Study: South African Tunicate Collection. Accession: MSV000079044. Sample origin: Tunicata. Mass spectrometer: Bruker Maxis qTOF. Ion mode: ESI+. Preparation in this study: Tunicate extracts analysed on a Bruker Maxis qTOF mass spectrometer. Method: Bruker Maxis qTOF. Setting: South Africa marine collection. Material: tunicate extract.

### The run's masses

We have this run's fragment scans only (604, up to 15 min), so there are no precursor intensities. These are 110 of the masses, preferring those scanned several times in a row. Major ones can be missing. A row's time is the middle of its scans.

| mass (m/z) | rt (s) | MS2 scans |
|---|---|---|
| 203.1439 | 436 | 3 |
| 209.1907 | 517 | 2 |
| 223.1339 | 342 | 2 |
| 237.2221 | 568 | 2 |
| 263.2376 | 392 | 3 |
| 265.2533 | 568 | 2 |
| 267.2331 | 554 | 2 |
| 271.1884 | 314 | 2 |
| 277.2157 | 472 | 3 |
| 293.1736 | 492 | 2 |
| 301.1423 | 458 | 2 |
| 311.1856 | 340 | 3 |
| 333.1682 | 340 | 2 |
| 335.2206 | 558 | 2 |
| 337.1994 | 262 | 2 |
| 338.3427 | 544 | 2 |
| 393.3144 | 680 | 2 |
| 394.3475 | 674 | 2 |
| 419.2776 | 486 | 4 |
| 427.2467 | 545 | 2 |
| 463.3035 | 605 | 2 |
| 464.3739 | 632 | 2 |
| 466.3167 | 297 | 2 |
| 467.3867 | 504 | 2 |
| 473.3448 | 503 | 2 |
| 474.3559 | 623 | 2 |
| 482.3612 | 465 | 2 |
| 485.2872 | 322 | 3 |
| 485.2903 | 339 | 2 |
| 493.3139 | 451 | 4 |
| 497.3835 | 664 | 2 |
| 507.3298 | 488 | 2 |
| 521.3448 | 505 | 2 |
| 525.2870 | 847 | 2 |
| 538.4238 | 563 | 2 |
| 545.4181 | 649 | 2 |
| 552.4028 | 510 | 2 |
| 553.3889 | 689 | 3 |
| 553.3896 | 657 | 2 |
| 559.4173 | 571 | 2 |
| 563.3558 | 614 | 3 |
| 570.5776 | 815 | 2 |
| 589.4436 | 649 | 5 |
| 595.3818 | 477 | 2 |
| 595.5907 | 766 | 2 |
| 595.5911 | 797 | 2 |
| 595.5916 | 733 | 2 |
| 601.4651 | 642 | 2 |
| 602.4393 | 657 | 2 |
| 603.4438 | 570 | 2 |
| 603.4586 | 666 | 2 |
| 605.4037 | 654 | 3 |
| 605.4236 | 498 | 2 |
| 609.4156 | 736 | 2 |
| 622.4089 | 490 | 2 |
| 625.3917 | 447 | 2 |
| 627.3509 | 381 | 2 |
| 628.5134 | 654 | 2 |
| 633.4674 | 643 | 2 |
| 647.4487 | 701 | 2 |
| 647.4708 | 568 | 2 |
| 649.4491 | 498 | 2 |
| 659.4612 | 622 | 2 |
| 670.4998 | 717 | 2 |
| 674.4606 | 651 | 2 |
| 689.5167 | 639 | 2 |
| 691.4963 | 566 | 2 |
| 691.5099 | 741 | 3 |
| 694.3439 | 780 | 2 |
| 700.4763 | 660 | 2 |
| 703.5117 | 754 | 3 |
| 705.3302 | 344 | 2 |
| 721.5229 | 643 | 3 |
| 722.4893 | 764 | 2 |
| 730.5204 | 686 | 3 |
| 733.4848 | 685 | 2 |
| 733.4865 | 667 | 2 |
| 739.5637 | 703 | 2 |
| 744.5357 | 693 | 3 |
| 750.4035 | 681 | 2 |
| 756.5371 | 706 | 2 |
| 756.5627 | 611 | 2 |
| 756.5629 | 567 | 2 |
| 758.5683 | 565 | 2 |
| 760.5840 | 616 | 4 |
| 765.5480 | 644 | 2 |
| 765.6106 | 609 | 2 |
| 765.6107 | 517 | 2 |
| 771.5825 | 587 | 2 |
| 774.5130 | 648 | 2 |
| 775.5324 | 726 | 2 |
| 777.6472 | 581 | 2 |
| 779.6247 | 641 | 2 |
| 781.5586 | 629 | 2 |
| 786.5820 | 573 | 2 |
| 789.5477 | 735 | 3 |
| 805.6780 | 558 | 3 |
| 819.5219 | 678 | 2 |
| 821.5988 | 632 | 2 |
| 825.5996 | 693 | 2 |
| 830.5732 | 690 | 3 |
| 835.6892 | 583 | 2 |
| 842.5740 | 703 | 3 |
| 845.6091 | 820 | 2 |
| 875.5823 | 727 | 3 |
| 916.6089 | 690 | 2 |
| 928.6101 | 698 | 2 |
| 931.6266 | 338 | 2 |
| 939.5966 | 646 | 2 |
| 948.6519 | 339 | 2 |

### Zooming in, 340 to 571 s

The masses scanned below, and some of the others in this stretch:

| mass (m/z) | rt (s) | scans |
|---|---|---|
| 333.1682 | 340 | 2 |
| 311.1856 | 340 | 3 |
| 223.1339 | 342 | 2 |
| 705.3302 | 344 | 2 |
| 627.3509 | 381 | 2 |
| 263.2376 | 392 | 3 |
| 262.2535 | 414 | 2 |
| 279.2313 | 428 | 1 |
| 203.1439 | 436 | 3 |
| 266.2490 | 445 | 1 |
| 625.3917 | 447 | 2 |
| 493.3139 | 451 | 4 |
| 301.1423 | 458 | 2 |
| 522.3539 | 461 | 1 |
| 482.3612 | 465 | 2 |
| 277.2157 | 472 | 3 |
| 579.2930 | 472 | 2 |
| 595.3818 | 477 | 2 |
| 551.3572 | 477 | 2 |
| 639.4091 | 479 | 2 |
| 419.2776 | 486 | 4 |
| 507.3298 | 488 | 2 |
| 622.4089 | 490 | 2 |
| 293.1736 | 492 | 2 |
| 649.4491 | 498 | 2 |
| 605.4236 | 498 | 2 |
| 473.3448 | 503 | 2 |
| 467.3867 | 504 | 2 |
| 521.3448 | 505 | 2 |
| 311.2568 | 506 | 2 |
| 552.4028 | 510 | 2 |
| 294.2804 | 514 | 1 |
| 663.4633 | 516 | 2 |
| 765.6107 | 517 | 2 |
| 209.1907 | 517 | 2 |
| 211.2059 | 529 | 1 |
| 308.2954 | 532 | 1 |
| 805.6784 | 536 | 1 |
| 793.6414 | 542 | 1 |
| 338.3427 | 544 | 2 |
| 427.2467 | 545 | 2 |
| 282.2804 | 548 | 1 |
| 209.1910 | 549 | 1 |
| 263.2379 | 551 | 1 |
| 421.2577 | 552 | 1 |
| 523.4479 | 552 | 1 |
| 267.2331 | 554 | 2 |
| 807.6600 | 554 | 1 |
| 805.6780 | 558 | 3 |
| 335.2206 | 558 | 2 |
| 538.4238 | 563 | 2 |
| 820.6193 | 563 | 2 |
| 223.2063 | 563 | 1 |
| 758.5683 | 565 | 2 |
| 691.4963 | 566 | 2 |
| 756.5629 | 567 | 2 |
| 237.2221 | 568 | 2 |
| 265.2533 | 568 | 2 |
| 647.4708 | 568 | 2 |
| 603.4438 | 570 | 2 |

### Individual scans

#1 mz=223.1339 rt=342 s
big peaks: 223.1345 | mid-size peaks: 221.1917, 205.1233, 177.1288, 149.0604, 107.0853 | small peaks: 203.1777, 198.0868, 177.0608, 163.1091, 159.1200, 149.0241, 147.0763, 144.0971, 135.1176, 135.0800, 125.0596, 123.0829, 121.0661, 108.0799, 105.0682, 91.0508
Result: Ion formula C13H19O3+; adduct and structure open. (p = 0.92).
Peaks: 107.0853 C8H11+ (loss of C5H8O3); 121.0661 C8H9O+ (loss of C5H10O2); 125.0596 C7H9O2+ (loss of C6H10O); 135.0800 C9H11O+ (loss of C4H8O2); 135.1176 C10H15+ (loss of C3H4O3); 149.0604 C9H9O2+ (loss of C4H10O); 177.1288 C12H17O+ (loss of CH2O2); 205.1233 C13H17O2+ (loss of H2O); 223.1345 C13H19O3+ precursor

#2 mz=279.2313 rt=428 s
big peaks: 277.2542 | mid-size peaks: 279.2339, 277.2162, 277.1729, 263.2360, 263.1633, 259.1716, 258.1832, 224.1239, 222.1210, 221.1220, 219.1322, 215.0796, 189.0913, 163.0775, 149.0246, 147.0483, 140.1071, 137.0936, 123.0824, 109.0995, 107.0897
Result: Tentative composition C18H31O2+. Some main peaks are unassigned, so the spectrum may be mixed.

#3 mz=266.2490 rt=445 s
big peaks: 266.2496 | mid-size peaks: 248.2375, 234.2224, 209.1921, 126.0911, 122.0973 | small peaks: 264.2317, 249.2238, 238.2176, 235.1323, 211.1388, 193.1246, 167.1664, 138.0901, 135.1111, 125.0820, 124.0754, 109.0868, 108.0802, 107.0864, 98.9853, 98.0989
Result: Tentative composition C17H32NO+. (p = 0.84).
Peaks: 107.0864 C8H11+ (loss of C9H21NO); 108.0802 C7H10N+ (loss of C10H22O); 122.0973 C8H12N+ (loss of C9H20O); 124.0754 C7H10NO+ (loss of C10H22); 126.0911 C7H12NO+ (loss of C10H20); 209.1921 C14H25O+ (loss of C3H7N); 234.2224 C16H28N+ (loss of CH4O); 238.2176 C15H28NO+ (loss of C2H4); 248.2375 C17H30N+ (loss of H2O); 249.2238 C17H29O+ (loss of NH3); 266.2496 C17H32NO+ precursor

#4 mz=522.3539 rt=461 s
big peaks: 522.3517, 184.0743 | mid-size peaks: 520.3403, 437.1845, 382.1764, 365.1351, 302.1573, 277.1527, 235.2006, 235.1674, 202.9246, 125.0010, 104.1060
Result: LPC 18:1, C26H52NO7P, [M+H]+; lysophosphatidylcholine by its class-specific fragments. Double-bond position and branching are not determined.
Peaks: 104.1060 C5H14NO+; 125.0010 C2H6O4P+; 184.0743 C5H15NO4P+; 522.3517 C26H53NO7P+ precursor

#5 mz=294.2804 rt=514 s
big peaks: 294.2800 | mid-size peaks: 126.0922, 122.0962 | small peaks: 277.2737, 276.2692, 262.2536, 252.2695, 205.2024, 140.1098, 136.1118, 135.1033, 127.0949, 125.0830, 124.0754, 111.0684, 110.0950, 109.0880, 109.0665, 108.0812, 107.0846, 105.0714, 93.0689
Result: Tentative composition C19H36NO+. (p = 0.74).
Peaks: 93.0689 C7H9+; 105.0714 C8H9+; 107.0846 C8H11+ (loss of C11H25NO); 108.0812 C7H10N+ (loss of C12H26O); 122.0962 C8H12N+ (loss of C11H24O); 124.0754 C7H10NO+ (loss of C12H26); 126.0922 C7H12NO+ (loss of C12H24); 136.1118 C9H14N+ (loss of C10H22O); 252.2695 C17H34N+ (loss of C2H2O); 262.2536 C18H32N+ (loss of CH4O); 276.2692 C19H34N+ (loss of H2O); 294.2800 C19H36NO+ precursor

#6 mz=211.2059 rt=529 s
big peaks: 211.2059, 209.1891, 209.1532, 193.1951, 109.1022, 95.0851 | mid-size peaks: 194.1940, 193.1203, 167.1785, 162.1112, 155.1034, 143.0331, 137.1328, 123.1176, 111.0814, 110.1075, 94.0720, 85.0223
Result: Ion formula C14H27O+; adduct and structure open. (p = 0.99).
Peaks: 95.0851 C7H11+ (loss of C7H16O); 109.1022 C8H13+ (loss of C6H14O); 111.0814 C7H11O+ (loss of C7H16); 123.1176 C9H15+ (loss of C5H12O); 137.1328 C10H17+ (loss of C4H10O); 167.1785 C12H23+ (loss of C2H4O); 193.1951 C14H25+ (loss of H2O); 211.2059 C14H27O+ precursor

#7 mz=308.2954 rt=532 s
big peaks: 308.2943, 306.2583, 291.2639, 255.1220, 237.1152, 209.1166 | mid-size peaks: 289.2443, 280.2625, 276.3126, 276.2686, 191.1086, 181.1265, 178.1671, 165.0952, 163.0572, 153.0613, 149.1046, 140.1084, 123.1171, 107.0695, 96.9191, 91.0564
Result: Tentative composition C20H38NO+. A better scan would help confirm this. Some main peaks are unassigned, so the spectrum may be mixed.

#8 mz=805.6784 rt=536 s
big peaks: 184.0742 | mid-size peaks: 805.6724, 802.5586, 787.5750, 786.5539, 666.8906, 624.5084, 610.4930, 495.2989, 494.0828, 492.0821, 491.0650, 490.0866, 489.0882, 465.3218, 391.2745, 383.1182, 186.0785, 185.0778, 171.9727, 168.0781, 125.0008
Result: Probably PC O-37:1, C45H90NO7P, as [M+NH4]+. (p = 0.79).
Peaks: 125.0008 C2H6O4P+; 168.0781 C5H15NO3P+; 184.0742 C5H15NO4P+; 805.6724 C45H94N2O7P+ precursor

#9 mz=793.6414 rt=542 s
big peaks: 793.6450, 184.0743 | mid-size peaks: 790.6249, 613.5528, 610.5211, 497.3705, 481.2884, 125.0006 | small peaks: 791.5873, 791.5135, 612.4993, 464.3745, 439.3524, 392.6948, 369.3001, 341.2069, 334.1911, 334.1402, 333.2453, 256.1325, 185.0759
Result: Likely formula C43H86NO8P ([M+NH4]+, ion C43H90N2O8P+). (p = 0.84). Likely class: Glycerophospholipids.
Peaks: 125.0006 C2H6O4P+; 184.0743 C5H15NO4P+; 334.1402 C14H25NO6P+; 369.3001 C22H41O4+; 439.3524 C23H52O5P+; 497.3705 C24H54N2O6P+; 610.5211 C33H73NO6P+ (loss of C10H17NO2); 793.6450 C43H90N2O8P+ precursor

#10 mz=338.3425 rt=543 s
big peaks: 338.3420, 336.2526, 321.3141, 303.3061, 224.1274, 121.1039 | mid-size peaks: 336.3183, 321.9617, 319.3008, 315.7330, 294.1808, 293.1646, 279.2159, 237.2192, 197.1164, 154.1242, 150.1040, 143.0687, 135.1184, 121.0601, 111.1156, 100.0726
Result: Tentative composition C22H44NO+.

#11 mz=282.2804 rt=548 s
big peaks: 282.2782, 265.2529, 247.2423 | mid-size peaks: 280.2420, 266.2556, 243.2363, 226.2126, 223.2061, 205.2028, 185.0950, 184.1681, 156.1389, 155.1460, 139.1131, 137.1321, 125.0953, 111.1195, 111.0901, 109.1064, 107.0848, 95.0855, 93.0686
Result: Tentative composition C18H36NO+.

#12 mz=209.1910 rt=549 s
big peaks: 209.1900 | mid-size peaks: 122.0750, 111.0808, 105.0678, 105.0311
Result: Tentative composition C14H25O+.

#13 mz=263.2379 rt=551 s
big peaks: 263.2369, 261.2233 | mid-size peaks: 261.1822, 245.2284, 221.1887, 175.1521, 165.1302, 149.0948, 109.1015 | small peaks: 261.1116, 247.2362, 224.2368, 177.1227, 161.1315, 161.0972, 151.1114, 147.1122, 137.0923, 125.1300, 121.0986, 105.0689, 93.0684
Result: Tentative composition C18H31O+.

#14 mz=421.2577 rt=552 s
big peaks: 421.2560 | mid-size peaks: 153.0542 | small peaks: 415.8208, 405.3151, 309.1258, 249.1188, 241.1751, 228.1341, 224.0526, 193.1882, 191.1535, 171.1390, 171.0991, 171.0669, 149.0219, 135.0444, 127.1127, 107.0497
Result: Tentative composition C24H37O6+. (p = 0.65).
Peaks: 107.0497 C7H7O+; 127.1127 C8H15O+; 135.0444 C8H7O2+; 153.0542 C8H9O3+; 171.0669 C8H11O4+; 171.1390 C10H19O2+; 421.2560 C24H37O6+ precursor

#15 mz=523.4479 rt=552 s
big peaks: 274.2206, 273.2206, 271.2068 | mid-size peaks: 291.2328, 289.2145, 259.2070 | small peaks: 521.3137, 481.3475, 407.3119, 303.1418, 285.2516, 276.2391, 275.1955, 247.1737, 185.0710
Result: Tentative composition C34H60NaO2+. (p = 0.68).
Peaks: 259.2070 C18H27O+; 271.2068 C19H27O+; 291.2328 C19H31O2+

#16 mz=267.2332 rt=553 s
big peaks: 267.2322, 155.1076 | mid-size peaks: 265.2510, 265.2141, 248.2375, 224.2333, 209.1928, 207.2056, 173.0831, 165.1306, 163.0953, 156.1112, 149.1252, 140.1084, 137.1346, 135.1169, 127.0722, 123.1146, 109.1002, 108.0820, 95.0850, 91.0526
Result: Tentative composition C17H31O2+. (p = 0.87).
Peaks: 95.0850 C7H11+ (loss of C10H20O2); 109.1002 C8H13+ (loss of C9H18O2); 135.1169 C10H15+ (loss of C7H16O2); 155.1076 C9H15O2+ (loss of C8H16); 267.2322 C17H31O2+ precursor
Ranked candidates for C17H30O2 [M+H]+: Hydroprene, CCOC(=O)C=C(C)C=CCC(C)CCCC(C)C 0.24; CC(C)=CCCC(C)=CCC(C)(C)C1OCC(C)O1 0.08; Capensifuranone, CCCC(C)CC(C)CC(C)C1OC(=O)C(C)=C1C 0.04; other 0.64

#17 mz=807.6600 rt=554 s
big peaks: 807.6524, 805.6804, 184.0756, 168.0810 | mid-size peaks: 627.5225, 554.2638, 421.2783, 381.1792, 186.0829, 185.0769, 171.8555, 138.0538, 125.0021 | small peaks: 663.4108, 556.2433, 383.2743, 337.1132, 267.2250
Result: Likely formula C44H88NO8P ([M+NH4]+, ion C44H92N2O8P+). (p = 0.79).
Peaks: 168.0810 C12H10N+; 184.0756 C12H10NO+; 807.6524 C44H92N2O8P+ precursor

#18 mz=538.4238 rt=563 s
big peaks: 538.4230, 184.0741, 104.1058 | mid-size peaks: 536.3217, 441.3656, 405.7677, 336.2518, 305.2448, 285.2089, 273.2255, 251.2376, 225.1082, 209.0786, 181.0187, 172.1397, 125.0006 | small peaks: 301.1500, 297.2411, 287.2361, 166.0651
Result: Ion formula C28H61NO6P+; adduct and structure open.

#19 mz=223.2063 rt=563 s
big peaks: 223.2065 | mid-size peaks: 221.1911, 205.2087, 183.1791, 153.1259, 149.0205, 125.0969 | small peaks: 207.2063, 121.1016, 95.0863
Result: Tentative composition C15H27O+.

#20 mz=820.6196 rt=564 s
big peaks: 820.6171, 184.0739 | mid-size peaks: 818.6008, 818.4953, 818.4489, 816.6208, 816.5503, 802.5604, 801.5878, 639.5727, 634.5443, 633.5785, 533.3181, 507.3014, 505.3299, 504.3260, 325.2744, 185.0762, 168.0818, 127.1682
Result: ether phosphatidylcholine; PC O-40:6; C48H86NO7P; [M+H]+.
Peaks: 168.0818 C12H10N+; 184.0739 C5H15NO4P+; 325.2744 C20H37O3+; 504.3260 C29H47NO4P+; 639.5727 C43H75O3+ (loss of C5H12NO4P); 820.6171 C48H87NO7P+ precursor

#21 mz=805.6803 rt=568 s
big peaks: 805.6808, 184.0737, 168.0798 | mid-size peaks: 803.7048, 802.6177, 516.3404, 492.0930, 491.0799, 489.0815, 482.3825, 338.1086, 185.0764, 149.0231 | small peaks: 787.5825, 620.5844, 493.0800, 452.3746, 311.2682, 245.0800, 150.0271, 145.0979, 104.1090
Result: Probably SM 40:0;O3, C45H93N2O7P, as [M+H]+. (p = 0.75).
Peaks: 145.0979 C6H13N2O2+; 149.0231 C8H5O3+; 184.0737 C5H15NO4P+; 311.2682 C18H35N2O2+; 805.6808 C45H94N2O7P+ precursor

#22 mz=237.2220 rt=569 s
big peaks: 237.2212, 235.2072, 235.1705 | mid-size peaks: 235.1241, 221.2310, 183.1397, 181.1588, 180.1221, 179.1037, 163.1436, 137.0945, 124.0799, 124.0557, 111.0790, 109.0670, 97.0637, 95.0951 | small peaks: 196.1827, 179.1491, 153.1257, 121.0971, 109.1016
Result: Likely formula C16H28O ([M+H]+, ion C16H29O+).

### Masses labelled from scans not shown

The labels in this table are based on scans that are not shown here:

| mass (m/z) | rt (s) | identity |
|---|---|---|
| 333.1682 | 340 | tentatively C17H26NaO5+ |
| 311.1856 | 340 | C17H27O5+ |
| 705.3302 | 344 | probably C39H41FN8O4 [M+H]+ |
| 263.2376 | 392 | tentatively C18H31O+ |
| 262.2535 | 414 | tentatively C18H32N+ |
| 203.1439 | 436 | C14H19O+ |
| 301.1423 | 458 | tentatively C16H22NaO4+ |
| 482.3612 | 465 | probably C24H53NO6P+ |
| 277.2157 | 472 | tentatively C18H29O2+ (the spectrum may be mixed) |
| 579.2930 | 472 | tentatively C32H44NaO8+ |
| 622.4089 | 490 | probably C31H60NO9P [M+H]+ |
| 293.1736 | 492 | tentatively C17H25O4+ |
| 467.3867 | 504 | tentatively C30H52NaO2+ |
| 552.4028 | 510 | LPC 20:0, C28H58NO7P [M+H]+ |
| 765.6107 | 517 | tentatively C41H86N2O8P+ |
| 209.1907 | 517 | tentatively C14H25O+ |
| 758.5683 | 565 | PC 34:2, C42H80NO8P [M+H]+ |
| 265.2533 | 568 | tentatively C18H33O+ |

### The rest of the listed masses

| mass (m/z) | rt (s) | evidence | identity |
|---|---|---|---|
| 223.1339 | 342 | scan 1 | C13H19O3+ |
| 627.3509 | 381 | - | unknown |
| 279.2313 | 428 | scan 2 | tentatively C18H31O2+ (the spectrum may be mixed) |
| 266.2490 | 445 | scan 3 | tentatively C17H32NO+ |
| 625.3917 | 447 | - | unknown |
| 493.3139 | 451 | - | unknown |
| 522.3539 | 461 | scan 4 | LPC 18:1, C26H52NO7P [M+H]+ |
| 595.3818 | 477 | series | probably an ethoxylated polymer, one of a series 44.026 Da apart in neutral mass |
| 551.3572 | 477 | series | probably an ethoxylated polymer, one of a series 44.026 Da apart in neutral mass |
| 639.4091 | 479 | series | probably an ethoxylated polymer, one of a series 44.026 Da apart in neutral mass |
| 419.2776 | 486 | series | probably an ethoxylated polymer, one of a series 44.026 Da apart in neutral mass |
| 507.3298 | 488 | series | probably an ethoxylated polymer, one of a series 44.026 Da apart in neutral mass |
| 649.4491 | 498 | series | probably an ethoxylated polymer, one of a series 44.026 Da apart in neutral mass |
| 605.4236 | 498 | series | probably an ethoxylated polymer, one of a series 44.026 Da apart in neutral mass |
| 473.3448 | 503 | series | probably an ethoxylated polymer, one of a series 44.026 Da apart in neutral mass |
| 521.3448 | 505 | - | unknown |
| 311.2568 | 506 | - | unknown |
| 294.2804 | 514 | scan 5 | tentatively C19H36NO+ |
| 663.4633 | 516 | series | probably an ethoxylated polymer, one of a series 44.026 Da apart in neutral mass |
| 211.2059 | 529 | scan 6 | C14H27O+ |
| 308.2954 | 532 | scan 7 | tentatively C20H38NO+ (the spectrum may be mixed) |
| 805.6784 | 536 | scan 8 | likely PC O-37:1, C45H90NO7P [M+NH4]+ |
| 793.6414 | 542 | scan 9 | probably C43H86NO8P [M+NH4]+ |
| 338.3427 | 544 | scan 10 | tentatively C22H44NO+ |
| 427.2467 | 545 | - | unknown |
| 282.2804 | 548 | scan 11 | tentatively C18H36NO+ |
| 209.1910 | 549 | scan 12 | tentatively C14H25O+ |
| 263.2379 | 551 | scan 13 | tentatively C18H31O+ |
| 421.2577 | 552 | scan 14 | tentatively C24H37O6+ |
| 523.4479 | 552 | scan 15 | tentatively C34H60NaO2+ |
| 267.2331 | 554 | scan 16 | tentatively C17H31O2+ |
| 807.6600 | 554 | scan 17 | probably C44H88NO8P [M+NH4]+ |
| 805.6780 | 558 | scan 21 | likely SM 40:0;O3, C45H93N2O7P [M+H]+ |
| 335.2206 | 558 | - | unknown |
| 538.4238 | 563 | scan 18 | probably C28H61NO6P+ |
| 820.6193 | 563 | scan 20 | PC O-40:6, C48H86NO7P [M+H]+ |
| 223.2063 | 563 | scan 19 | tentatively C15H27O+ |
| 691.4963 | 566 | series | probably an ethoxylated polymer, one of a series 44.026 Da apart in neutral mass |
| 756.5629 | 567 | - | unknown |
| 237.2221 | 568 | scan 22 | probably C16H28O [M+H]+ |
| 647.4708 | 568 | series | probably an ethoxylated polymer, one of a series 44.026 Da apart in neutral mass |
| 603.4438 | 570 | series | probably an ethoxylated polymer, one of a series 44.026 Da apart in neutral mass |